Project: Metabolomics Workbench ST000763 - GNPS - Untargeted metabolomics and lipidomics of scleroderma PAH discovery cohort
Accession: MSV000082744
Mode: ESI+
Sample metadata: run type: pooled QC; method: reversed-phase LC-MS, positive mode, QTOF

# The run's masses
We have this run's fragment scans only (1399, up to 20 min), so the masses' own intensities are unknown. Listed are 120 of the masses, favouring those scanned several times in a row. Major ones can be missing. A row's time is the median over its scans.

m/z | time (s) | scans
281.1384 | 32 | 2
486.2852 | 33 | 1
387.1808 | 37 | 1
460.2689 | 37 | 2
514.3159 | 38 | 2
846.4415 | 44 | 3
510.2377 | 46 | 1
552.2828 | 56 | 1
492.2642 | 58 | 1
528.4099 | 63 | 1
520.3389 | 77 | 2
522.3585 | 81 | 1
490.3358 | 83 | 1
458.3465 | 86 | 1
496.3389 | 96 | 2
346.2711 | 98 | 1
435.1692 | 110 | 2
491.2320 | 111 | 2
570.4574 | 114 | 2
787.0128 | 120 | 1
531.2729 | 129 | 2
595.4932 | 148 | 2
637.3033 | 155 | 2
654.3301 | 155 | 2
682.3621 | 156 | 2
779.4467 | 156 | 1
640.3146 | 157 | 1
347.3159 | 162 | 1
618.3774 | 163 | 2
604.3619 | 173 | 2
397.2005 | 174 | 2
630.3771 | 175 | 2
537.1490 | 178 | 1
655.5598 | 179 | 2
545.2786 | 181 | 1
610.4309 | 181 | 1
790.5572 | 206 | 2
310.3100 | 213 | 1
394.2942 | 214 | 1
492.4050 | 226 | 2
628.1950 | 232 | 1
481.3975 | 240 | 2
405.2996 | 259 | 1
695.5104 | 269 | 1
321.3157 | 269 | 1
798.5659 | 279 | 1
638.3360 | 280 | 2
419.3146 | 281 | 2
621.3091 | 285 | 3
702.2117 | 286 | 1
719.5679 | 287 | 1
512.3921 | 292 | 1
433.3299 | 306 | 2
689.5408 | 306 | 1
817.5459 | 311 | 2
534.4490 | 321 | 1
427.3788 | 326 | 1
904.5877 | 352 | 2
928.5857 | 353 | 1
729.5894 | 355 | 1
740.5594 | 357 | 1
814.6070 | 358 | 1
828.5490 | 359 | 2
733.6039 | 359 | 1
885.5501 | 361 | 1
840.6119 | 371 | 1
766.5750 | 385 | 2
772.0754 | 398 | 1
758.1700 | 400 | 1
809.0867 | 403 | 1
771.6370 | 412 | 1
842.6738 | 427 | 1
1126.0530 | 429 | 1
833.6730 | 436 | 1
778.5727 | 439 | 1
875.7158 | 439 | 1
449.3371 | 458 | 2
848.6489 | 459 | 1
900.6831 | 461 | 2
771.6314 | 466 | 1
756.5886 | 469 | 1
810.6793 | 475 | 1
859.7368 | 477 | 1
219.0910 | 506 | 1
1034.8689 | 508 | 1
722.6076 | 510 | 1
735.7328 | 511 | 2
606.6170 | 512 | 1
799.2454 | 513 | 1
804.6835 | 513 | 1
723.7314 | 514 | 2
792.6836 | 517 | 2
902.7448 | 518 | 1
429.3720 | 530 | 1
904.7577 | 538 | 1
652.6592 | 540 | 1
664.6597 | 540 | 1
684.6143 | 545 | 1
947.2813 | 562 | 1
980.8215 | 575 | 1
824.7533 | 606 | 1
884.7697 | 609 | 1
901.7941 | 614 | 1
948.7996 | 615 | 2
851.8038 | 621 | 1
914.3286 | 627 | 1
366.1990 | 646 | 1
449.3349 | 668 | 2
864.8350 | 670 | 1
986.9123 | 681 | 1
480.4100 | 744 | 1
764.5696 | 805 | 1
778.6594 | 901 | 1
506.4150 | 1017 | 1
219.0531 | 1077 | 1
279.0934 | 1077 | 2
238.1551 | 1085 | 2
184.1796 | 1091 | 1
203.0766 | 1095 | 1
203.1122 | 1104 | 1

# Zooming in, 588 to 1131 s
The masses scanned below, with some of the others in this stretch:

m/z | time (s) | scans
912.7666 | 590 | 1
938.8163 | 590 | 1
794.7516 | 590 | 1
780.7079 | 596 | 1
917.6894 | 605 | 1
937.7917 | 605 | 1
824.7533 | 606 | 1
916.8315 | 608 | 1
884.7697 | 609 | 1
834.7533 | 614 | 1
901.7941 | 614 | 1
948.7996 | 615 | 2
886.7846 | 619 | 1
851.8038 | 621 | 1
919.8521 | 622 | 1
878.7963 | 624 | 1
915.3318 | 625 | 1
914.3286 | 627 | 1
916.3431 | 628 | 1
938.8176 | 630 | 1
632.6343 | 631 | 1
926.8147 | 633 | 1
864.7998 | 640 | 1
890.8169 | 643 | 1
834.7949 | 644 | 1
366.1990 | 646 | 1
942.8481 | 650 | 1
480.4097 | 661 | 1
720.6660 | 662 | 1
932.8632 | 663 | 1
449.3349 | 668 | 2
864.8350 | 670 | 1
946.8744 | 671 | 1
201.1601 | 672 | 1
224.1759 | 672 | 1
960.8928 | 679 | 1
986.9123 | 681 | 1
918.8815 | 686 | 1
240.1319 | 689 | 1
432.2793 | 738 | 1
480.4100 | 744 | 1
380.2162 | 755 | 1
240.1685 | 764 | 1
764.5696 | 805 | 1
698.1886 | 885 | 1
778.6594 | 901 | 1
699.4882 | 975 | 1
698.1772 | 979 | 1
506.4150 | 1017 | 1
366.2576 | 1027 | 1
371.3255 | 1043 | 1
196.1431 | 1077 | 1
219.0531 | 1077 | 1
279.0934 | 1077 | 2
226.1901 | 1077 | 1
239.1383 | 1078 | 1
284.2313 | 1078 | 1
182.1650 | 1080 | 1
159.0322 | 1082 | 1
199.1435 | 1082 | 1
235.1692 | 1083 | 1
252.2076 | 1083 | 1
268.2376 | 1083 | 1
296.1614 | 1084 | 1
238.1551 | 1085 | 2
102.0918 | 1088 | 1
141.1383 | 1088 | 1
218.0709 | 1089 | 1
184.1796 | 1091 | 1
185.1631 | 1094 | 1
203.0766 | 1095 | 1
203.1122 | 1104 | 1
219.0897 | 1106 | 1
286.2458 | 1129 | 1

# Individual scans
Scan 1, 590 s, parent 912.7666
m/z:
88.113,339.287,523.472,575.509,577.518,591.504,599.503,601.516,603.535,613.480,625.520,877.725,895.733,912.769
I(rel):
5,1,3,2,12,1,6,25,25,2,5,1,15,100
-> The ion is C57H102NO7+. Estimated probability 0.99.
Peaks:
  523.472 C33H63O4+
  577.518 C37H69O4+
  599.503 C39H67O4+
  603.535 C39H71O4+
  625.520 C41H69O4+
  912.769 C57H102NO7+ precursor

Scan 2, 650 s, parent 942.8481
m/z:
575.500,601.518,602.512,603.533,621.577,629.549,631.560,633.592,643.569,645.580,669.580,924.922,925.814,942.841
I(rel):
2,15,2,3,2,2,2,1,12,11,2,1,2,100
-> [M+NH4]+ of TG 57:4, C60H108O6 (rule-based lipid annotation).
Peaks:
  601.518 C39H69O4+
  629.549 C41H73O4+
  643.569 C42H75O4+
  669.580 C44H77O4+
  942.841 C60H112NO6+ precursor

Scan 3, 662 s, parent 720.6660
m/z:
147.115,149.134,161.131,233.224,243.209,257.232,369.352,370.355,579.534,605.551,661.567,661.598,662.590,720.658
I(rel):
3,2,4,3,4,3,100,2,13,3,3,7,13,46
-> Lipid: CE 22:3 (C49H82O2, [M+NH4]+). Double-bond position and branching are not determined.
Peaks:
  369.352 C27H45+
  662.590 C45H76NO2+ loss of C4H10

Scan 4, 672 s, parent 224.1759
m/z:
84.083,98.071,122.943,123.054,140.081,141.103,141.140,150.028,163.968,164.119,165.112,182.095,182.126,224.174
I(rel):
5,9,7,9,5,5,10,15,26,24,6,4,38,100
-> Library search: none. No formula scored well. Fragments with one fitting formula: 141.140 C8H17N2+, 141.103 C7H13N2O+, 98.071 C4H8N3+.

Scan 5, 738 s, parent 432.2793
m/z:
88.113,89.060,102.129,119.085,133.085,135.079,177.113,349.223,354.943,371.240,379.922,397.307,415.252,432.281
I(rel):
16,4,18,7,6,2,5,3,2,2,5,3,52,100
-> Tentative composition C18H42NO10+. This spectrum alone may not be enough to confirm it.

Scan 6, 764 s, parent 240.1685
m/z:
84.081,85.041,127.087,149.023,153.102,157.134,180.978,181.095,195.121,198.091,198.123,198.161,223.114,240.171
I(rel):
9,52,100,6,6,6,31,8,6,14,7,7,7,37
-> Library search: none. No formula scored well. Fragments with one fitting formula: 157.134 C8H17N2O+, 84.081 C5H10N+.

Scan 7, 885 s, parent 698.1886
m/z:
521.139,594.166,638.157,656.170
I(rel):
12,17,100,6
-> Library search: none. Ranked ion formulas (unconfirmed): C25H36N3O20+ 0.10.

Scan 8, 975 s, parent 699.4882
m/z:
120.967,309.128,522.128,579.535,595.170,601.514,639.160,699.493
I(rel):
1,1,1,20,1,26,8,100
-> The ion is C37H73NaO8P+. A better scan would help confirm this.

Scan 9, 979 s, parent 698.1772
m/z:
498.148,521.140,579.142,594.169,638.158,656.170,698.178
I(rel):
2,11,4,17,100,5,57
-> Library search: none. Ranked ion formulas (unconfirmed): C26H36NO21+ 0.75. Under C26H36NO21+: fragments: 656.170 C24H34NO20+, 638.158 C24H32NO19+, 594.169 C23H32NO17+. Mass differences fit C2H4O2 to 638.158.

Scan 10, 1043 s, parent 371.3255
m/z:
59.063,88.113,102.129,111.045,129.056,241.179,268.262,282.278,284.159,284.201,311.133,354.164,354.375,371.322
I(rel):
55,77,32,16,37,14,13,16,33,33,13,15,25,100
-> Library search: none. No formula scored well. Fragments with one fitting formula: 129.056 C6H9O3+, 111.045 C6H7O2+, 102.129 C6H16N+.

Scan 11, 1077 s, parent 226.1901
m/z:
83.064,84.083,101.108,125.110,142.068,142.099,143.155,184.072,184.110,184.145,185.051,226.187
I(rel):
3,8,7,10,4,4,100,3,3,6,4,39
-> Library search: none. No formula scored well. Fragments with one fitting formula: 143.155 C8H19N2+, 101.108 C5H13N2+.

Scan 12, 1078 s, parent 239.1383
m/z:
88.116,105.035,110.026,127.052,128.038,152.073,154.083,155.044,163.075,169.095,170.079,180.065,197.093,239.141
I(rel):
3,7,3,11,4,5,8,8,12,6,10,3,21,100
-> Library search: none. No formula scored well. Mass differences fit C3H6 to 197.093, C3H9N to 180.065.

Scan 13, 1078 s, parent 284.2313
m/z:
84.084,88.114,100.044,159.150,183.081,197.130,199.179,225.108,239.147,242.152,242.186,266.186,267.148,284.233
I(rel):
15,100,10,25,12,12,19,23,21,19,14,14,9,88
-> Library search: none. No formula scored well. Mass differences fit C3H6 to 242.186. Fragments with one fitting formula: 159.150 C8H19N2O+.

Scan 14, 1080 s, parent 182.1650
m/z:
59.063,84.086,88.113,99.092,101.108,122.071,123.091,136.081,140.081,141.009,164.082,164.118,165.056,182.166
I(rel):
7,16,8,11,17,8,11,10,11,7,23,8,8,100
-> Tentative composition C10H20N3+. A better scan would help confirm this.

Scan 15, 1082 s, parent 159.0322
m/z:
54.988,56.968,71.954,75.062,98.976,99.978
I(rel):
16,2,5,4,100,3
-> Likely inorganic or metal-containing ion. Estimated probability 0.80.

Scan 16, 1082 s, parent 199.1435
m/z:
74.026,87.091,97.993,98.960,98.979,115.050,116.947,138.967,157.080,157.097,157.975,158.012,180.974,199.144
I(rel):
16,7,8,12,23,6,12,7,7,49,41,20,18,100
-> Tentative composition C10H19N2O2+. A better scan would help confirm this.

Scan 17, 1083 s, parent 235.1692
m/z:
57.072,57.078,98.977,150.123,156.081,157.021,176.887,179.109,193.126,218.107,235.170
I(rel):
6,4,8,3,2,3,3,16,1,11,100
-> Tentative composition C15H23O2+. A better scan would help confirm this.

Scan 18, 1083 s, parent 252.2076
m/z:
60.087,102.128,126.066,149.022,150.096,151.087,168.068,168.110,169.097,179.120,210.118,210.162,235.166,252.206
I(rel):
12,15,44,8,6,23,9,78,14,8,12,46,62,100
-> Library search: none. No formula scored well. Mass differences fit C3H6 to 210.162. Fragments with one fitting formula: 126.066 C5H8N3O+, 102.128 C6H16N+.

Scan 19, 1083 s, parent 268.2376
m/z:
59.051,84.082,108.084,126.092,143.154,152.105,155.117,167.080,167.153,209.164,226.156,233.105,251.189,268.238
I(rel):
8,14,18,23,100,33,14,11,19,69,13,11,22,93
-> Tentative composition C15H30N3O+. This ion alone may not settle the call.

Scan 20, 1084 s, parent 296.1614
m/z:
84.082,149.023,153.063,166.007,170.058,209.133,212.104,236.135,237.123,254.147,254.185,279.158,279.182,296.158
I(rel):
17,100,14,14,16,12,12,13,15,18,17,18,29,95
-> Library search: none. Ranked ion formulas (unconfirmed): C12H27NO5P+ 0.22. Fragments with one fitting formula: 84.082 C5H10N+. Often a marker: 84.082 (lysine or pipecolate immonium); isomers are possible.

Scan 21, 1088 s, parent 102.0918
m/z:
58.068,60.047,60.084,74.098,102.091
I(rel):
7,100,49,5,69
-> Tentative composition C5H12NO+.

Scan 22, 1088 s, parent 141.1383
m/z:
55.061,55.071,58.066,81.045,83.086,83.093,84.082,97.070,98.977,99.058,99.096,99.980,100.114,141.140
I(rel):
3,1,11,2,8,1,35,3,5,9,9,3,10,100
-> Tentative composition C8H17N2+. A better scan would help confirm this.

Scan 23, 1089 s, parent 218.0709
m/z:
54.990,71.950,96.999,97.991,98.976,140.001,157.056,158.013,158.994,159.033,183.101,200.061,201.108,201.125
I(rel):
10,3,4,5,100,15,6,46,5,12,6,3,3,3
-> Likely calcium adduct ion: CaC7H16NO4+. Estimated probability 0.62.

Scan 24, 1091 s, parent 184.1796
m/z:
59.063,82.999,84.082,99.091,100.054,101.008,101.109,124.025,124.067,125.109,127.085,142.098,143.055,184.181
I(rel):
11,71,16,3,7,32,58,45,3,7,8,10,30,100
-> Tentative composition C10H22N3+. This spectrum alone may not be enough to confirm it. Much of the strong signal is not assigned to this ion.

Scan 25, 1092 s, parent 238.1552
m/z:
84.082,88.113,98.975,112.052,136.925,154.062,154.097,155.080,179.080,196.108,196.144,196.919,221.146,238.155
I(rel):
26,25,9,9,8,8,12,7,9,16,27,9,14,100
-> Tentative composition C12H20N3O2+. This ion alone may not settle the call.

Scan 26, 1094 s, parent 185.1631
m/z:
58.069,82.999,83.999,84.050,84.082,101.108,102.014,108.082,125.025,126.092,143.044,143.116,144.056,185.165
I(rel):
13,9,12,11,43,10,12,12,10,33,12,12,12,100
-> Tentative composition C10H21N2O+.

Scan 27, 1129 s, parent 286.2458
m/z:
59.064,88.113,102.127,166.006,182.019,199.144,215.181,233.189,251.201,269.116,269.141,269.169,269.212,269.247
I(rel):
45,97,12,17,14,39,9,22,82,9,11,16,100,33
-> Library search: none. No formula scored well. Fragments with one fitting formula: 102.127 C6H16N+.

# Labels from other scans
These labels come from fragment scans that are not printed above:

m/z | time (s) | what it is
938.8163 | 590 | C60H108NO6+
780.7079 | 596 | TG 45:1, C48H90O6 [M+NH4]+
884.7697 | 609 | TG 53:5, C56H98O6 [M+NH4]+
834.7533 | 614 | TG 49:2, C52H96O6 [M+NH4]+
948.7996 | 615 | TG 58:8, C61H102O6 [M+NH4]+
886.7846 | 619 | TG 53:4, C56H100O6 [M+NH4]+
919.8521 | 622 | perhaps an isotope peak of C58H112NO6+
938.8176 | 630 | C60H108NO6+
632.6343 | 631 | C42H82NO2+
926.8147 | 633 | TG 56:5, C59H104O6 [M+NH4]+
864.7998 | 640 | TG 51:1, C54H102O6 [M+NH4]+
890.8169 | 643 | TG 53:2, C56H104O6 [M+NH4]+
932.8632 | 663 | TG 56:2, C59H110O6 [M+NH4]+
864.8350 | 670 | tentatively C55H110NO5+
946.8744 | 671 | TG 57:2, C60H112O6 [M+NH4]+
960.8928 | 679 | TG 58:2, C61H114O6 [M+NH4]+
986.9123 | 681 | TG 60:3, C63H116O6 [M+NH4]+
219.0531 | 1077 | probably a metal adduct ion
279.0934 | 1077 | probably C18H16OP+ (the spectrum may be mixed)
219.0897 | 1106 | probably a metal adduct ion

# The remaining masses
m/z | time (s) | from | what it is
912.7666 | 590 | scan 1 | C57H102NO7+
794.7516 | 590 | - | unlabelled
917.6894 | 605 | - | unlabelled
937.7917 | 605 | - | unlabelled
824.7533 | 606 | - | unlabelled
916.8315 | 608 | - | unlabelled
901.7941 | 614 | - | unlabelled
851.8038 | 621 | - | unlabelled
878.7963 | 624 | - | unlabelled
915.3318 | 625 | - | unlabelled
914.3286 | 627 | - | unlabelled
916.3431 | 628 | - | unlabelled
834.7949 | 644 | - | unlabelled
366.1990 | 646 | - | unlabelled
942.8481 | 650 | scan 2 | TG 57:4, C60H108O6 [M+NH4]+
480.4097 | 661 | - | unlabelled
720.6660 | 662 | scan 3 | CE 22:3, C49H82O2 [M+NH4]+
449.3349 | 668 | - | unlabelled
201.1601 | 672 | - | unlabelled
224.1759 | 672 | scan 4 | unlabelled
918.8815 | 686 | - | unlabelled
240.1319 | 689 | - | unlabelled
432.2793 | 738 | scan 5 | tentatively C18H42NO10+
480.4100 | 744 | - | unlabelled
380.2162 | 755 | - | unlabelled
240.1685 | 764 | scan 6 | unlabelled
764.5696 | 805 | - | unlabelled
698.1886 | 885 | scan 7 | unlabelled
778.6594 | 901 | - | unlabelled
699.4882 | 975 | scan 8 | probably C37H73NaO8P+
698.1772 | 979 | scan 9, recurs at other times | unlabelled (perhaps background, or a peak's tail)
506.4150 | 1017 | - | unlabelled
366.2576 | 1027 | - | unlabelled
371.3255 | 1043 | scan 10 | unlabelled
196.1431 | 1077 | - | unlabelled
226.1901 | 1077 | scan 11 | unlabelled
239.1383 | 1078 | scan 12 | unlabelled
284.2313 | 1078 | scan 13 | unlabelled
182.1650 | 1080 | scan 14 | tentatively C10H20N3+
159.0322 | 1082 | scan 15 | probably an inorganic or metal-containing ion
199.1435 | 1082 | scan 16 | tentatively C10H19N2O2+
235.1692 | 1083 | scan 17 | tentatively C15H23O2+
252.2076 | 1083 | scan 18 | unlabelled
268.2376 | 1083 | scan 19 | tentatively C15H30N3O+
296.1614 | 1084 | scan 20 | unlabelled
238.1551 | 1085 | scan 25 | tentatively C12H20N3O2+
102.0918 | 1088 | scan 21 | tentatively C5H12NO+
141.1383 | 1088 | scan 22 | tentatively C8H17N2+
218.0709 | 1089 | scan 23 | probably a calcium adduct ion
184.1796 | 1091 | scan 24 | tentatively C10H22N3+ (the spectrum may be mixed)
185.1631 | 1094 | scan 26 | tentatively C10H21N2O+
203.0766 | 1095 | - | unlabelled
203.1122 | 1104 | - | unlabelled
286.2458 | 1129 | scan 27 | unlabelled